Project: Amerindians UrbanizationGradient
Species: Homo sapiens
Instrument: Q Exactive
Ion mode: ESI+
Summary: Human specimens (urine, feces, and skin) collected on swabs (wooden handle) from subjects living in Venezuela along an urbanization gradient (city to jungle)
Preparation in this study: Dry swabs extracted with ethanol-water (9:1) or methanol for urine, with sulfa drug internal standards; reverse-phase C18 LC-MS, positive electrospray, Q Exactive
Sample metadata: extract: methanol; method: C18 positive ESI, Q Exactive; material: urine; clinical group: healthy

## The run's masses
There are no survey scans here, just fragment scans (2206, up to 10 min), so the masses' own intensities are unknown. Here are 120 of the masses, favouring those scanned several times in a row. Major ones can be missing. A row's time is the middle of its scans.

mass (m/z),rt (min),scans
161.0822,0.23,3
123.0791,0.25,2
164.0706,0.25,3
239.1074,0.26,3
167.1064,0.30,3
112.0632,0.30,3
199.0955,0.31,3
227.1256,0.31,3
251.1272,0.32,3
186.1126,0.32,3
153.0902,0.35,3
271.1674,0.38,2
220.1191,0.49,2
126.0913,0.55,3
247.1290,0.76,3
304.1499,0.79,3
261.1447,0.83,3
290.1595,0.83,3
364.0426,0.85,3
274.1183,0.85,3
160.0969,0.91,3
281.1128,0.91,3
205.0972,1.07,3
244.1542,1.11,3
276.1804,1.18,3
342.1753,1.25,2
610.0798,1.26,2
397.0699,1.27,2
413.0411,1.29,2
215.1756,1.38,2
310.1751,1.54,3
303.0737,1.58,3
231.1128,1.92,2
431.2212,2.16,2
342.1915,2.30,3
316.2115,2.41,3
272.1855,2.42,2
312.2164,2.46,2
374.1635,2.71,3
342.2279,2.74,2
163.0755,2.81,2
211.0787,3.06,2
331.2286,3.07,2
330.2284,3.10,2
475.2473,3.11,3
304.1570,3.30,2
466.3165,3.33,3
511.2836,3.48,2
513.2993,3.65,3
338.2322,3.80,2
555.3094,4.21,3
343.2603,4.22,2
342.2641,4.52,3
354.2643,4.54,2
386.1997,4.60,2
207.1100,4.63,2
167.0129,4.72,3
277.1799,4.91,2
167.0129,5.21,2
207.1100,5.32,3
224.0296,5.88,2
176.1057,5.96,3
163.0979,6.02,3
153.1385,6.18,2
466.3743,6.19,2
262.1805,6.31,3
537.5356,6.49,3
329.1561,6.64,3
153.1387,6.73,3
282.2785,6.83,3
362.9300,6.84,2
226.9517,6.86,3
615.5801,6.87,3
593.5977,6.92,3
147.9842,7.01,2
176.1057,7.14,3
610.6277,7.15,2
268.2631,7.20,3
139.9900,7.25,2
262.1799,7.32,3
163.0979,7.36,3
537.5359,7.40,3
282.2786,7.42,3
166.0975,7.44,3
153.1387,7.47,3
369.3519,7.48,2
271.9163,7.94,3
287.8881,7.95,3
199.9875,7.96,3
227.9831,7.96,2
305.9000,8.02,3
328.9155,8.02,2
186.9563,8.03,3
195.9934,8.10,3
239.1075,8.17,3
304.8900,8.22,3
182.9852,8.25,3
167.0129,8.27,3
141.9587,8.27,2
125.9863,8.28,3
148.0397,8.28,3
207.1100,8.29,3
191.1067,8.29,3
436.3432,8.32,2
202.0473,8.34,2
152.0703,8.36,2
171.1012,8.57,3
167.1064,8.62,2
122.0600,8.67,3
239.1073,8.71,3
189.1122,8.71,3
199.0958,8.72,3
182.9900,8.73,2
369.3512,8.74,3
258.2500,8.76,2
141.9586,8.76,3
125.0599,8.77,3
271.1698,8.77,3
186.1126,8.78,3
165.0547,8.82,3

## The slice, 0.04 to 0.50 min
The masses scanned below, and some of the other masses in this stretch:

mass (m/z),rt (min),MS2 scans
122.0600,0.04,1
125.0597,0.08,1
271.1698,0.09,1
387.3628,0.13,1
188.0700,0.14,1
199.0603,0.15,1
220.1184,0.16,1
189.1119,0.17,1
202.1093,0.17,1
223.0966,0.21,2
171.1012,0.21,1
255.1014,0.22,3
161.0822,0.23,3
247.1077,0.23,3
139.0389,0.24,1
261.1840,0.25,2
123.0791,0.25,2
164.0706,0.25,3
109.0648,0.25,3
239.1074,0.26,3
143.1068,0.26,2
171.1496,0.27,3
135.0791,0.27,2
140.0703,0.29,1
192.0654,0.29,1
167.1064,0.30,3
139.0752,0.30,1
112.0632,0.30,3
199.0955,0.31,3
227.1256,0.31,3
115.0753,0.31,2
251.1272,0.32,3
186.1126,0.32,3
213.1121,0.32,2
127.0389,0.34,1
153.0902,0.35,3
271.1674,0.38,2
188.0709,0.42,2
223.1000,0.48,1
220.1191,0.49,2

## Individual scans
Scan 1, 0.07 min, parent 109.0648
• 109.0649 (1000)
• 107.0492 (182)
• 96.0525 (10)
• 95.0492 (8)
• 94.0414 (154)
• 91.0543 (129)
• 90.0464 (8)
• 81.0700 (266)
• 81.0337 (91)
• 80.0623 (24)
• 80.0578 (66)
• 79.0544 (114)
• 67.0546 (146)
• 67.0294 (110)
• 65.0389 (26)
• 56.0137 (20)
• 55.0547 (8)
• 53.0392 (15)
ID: Ion formula C7H9O+; adduct and structure open. Confidence 1.00.

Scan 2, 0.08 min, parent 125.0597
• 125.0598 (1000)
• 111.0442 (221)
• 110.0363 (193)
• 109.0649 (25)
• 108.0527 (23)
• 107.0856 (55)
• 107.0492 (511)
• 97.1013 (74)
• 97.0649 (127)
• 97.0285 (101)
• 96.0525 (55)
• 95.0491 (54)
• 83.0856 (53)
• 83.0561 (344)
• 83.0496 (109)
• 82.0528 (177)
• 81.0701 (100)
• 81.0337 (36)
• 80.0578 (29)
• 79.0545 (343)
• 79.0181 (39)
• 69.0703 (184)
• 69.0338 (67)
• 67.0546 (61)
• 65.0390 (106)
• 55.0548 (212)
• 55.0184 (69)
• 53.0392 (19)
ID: Ion C7H9O2+, likely [M+H]+ of C7H8O2; structure open. Confidence 0.92.
Structure candidates for C7H8O2 [M+H]+, most likely first: Methylhydroquinone, Cc1cc(O)ccc1O: 0.11; Guaiacol, COc1ccccc1O: 0.11; Gastrodigenin, OCc1ccc(O)cc1: 0.07; 3-methylcatechol, Cc1cccc(O)c1O: 0.07; 4-Methylcatechol, Cc1ccc(O)c(O)c1: 0.07; other: 0.57

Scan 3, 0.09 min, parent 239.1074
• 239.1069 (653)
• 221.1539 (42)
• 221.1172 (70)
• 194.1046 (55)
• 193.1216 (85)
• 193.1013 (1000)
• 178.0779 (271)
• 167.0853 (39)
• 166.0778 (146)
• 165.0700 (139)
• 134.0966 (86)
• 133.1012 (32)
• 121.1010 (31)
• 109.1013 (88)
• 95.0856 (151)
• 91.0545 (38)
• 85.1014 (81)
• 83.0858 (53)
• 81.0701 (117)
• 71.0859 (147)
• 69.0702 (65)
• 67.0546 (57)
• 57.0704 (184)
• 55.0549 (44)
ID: Ion formula C16H15O2+; adduct and structure open. Confidence 0.92.

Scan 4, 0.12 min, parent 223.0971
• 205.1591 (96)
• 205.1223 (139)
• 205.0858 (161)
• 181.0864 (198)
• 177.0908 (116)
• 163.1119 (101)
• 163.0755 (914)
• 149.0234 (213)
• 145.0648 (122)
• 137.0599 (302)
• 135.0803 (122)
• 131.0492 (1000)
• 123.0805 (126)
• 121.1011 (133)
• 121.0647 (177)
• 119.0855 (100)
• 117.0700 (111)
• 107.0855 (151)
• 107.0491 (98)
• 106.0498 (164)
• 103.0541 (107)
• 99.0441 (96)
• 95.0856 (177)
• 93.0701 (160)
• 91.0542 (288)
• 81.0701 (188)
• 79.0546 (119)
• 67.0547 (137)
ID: Ion C12H15O4+, likely [M+H]+ of C12H14O4; structure open. Confidence 0.88.
Structure candidates for C12H14O4 [M+H]+, most likely first: coniferyl acetate, COc1cc(C=CCOC(C)=O)ccc1O: 0.11; other: 0.89

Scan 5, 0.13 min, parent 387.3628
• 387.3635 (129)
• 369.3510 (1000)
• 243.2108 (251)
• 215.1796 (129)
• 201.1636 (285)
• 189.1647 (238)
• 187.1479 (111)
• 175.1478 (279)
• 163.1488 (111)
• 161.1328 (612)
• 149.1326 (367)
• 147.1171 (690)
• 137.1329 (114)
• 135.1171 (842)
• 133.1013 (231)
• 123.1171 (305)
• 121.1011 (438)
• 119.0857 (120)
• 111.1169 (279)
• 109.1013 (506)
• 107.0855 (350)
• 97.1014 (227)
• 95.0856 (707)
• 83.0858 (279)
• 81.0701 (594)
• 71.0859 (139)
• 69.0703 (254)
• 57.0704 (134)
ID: Ion C27H47O+, likely [M+H]+ of C27H46O; structure open. Confidence 0.96.
Structure candidates for C27H46O [M+H]+, most likely first: Cholestan-3-One, CC(C)CCCC(C)C1CCC2C3CCC4CC(=O)CCC4(C)C3CCC12C: 0.17; CC(C)CCCC(C)C1CCC2C3CCC4CC(O)CCC45CC35CCC12C: 0.05; other: 0.78

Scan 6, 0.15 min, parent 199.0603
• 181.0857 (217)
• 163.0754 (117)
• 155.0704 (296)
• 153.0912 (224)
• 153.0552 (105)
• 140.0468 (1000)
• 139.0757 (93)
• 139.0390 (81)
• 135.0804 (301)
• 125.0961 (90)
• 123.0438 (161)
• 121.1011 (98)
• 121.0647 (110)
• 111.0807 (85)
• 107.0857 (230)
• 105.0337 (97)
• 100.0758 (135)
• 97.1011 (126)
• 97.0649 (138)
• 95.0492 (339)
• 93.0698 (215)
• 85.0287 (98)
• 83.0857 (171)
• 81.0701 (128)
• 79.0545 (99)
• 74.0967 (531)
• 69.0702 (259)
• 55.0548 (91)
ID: Ion C9H11O5+, likely [M+H]+ of C9H10O5; structure open. Confidence 1.00.
Structure candidates for C9H10O5 [M+H]+, most likely first: Syringic acid, COc1cc(C(=O)O)cc(OC)c1O: 0.23; 3-Hydroxy-4,5-dimethoxybenzoic acid, COc1cc(C(=O)O)cc(O)c1OC: 0.16; other: 0.61

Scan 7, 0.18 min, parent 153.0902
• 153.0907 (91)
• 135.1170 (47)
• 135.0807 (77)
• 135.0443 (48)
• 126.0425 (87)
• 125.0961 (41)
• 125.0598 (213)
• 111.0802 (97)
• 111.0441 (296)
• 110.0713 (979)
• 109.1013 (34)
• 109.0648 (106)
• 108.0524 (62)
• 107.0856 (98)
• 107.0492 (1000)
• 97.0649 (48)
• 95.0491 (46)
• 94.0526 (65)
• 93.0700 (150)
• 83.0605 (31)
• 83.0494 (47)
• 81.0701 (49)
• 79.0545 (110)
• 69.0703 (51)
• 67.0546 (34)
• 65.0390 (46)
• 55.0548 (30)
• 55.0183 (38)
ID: Ion formula C9H13O2+; adduct and structure open. Confidence 0.92.

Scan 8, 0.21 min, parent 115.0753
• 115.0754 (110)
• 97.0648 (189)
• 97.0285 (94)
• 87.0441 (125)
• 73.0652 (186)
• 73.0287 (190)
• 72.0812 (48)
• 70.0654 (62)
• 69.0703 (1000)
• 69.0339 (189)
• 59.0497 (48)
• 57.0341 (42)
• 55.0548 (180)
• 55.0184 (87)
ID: Ion C6H11O2+, likely [M+H]+ of C6H10O2; structure open. Confidence 0.98.

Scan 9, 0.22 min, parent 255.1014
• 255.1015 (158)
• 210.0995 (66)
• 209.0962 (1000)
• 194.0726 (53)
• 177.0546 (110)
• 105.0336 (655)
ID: Level 2: Ketoprofen | C16H14O3 | [M+H]+ | CC(C(=O)O)c1cccc(C(=O)c2ccccc2)c1

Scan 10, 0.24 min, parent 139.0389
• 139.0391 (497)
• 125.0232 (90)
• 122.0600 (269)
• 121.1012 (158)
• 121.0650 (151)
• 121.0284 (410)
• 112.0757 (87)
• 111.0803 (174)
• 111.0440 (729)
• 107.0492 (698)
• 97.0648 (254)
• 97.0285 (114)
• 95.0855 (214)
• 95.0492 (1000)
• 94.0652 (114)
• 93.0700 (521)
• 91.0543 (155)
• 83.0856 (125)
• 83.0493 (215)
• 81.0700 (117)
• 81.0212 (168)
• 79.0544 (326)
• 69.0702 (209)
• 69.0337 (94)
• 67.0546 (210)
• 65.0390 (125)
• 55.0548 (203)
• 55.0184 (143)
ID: Ion formula C7H7O3+; adduct and structure open. Confidence 0.99.

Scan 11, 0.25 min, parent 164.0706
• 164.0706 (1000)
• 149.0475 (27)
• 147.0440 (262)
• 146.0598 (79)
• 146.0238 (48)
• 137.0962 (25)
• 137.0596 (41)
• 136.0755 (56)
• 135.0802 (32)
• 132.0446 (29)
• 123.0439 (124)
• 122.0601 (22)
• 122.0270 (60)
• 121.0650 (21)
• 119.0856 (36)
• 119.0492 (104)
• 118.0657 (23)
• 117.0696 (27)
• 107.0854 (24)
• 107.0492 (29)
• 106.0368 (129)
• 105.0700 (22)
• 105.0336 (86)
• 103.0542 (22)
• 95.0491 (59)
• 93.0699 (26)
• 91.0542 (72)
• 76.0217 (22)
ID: Ion formula C9H10NO2+; adduct and structure open. Confidence 1.00.

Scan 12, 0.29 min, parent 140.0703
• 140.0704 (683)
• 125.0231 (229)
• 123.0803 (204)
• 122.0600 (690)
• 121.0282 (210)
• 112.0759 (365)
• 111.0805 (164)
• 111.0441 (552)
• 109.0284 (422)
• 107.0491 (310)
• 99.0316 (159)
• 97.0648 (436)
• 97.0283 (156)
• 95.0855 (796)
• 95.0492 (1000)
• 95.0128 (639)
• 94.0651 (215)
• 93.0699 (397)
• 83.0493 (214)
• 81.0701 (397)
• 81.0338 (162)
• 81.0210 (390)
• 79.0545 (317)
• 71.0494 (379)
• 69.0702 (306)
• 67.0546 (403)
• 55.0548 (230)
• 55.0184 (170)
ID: Ion formula C7H10NO2+; adduct and structure open. Confidence 0.98.

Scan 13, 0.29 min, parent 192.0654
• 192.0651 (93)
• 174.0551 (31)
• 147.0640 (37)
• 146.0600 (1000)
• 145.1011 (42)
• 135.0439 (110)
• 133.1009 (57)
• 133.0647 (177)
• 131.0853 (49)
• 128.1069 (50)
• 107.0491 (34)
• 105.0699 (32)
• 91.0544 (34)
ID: Ion C10H10NO3+, likely [M+H]+ of C10H9NO3; structure open. Confidence 0.96.
Structure candidates for C10H9NO3 [M+H]+, most likely first: 5-hydroxyindole-3-acetic acid, O=C(O)Cc1c[nH]c2ccc(O)cc12: 0.11; (2-oxo-2,3-dihydro-1H-indol-3-yl)acetic acid, O=C(O)CC1C(O)=Nc2ccccc21: 0.04; other: 0.85

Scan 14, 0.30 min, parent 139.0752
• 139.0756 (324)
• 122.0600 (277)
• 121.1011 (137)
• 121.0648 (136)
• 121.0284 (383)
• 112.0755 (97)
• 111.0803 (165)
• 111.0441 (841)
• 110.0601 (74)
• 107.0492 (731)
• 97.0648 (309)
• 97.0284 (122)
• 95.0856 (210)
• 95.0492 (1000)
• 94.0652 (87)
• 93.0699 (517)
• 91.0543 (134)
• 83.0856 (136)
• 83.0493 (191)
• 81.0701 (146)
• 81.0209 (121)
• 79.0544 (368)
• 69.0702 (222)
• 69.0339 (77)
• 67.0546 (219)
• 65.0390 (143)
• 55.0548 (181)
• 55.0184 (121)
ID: Ion formula C8H11O2+; adduct and structure open. Confidence 1.00.

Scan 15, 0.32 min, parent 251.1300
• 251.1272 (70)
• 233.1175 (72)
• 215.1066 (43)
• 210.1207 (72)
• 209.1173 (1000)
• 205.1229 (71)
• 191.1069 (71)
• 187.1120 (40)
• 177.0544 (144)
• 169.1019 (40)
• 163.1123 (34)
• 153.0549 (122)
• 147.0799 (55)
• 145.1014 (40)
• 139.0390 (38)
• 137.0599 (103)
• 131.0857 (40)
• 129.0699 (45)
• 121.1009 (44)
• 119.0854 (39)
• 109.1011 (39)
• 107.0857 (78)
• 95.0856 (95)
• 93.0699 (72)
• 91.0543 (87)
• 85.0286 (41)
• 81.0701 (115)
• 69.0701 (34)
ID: By mass alone: 153.0549 C8H9O3+, 107.0857 C8H11+, 95.0856 C7H11+, 91.0543 C7H7+, 81.0701 C6H9+.

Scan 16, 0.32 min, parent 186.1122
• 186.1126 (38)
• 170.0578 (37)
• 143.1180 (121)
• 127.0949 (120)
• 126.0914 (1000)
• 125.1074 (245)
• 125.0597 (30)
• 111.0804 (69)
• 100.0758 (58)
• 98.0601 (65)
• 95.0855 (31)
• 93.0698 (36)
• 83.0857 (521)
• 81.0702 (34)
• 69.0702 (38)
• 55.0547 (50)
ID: Ion formula C9H16NO3+; adduct and structure open. Confidence 0.99.

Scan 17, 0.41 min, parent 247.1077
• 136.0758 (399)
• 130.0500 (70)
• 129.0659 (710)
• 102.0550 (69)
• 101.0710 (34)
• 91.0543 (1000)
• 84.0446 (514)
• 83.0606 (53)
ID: [M+H]+ of Antineoplaston A10 (C13H14N2O3); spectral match. O=C1CCC(NC(=O)Cc2ccccc2)C(=O)N1

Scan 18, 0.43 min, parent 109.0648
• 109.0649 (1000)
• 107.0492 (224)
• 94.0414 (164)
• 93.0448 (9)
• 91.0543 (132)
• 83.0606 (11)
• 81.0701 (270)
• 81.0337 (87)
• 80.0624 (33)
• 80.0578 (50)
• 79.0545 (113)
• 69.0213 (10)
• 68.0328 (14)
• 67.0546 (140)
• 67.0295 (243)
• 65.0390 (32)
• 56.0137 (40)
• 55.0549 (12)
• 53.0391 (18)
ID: Ion C7H9O+, likely [M+H]+ of C7H8O; structure open. Confidence 0.97.
Structure candidates for C7H8O [M+H]+, most likely first: Benzyl alcohol, OCc1ccccc1: 0.06; p-cresol, Cc1ccc(O)cc1: 0.04; O-Cresol, Cc1ccccc1O: 0.04; other: 0.86

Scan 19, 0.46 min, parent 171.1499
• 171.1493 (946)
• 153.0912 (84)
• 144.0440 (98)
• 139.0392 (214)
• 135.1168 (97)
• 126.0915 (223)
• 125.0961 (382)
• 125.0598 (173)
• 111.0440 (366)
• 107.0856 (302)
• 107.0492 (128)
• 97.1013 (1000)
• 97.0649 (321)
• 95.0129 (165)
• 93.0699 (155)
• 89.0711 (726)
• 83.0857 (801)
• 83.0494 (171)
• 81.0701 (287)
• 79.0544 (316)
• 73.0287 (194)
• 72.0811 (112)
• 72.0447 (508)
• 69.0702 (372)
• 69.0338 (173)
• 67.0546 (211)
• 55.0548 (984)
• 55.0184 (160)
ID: Ion formula C9H19N2O+; adduct and structure open. Confidence 0.99.

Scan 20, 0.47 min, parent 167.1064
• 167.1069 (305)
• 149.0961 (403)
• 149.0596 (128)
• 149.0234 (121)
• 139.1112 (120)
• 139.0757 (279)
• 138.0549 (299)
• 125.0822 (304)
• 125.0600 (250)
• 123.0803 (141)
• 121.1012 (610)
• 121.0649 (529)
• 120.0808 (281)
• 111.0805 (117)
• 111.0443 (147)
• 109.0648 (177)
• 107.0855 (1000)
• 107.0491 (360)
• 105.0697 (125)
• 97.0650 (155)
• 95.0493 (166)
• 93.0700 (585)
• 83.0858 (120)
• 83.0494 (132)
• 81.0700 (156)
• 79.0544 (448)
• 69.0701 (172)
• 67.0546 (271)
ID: Formula only (level 4): ion C10H15O2+; adduct uncertain.

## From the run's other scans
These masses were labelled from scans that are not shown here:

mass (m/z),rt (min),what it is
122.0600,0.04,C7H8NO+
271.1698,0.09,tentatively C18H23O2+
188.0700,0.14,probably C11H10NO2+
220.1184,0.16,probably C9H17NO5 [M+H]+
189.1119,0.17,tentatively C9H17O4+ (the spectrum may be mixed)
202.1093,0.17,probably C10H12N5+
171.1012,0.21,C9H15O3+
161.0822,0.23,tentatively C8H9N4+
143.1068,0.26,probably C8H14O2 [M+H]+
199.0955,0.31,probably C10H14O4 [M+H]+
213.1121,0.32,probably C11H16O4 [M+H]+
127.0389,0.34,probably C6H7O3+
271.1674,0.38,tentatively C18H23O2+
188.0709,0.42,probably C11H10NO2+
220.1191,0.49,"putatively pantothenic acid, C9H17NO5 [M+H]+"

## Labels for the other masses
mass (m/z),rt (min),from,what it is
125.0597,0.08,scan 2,probably C7H8O2 [M+H]+
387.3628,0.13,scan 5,probably C27H46O [M+H]+
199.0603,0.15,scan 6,probably C9H10O5 [M+H]+
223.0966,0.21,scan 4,probably C12H14O4 [M+H]+
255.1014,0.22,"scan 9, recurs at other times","putatively Ketoprofen, C16H14O3 [M+H]+ (perhaps background, or a peak's tail)"
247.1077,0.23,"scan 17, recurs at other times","putatively Antineoplaston A10, C13H14N2O3 [M+H]+ (perhaps background, or a peak's tail)"
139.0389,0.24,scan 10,C7H7O3+
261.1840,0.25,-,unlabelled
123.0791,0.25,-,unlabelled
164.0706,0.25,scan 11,C9H10NO2+
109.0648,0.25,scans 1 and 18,probably C7H8O [M+H]+
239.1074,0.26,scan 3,C16H15O2+
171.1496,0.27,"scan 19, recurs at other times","C9H19N2O+ (perhaps background, or a peak's tail)"
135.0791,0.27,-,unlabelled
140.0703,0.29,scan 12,C7H10NO2+
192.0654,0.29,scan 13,probably C10H9NO3 [M+H]+
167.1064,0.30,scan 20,C10H15O2+
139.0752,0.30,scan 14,C8H11O2+
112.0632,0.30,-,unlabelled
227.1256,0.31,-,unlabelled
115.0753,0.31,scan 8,probably C6H10O2 [M+H]+
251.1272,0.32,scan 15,unlabelled
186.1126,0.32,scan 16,C9H16NO3+
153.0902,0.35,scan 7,C9H13O2+
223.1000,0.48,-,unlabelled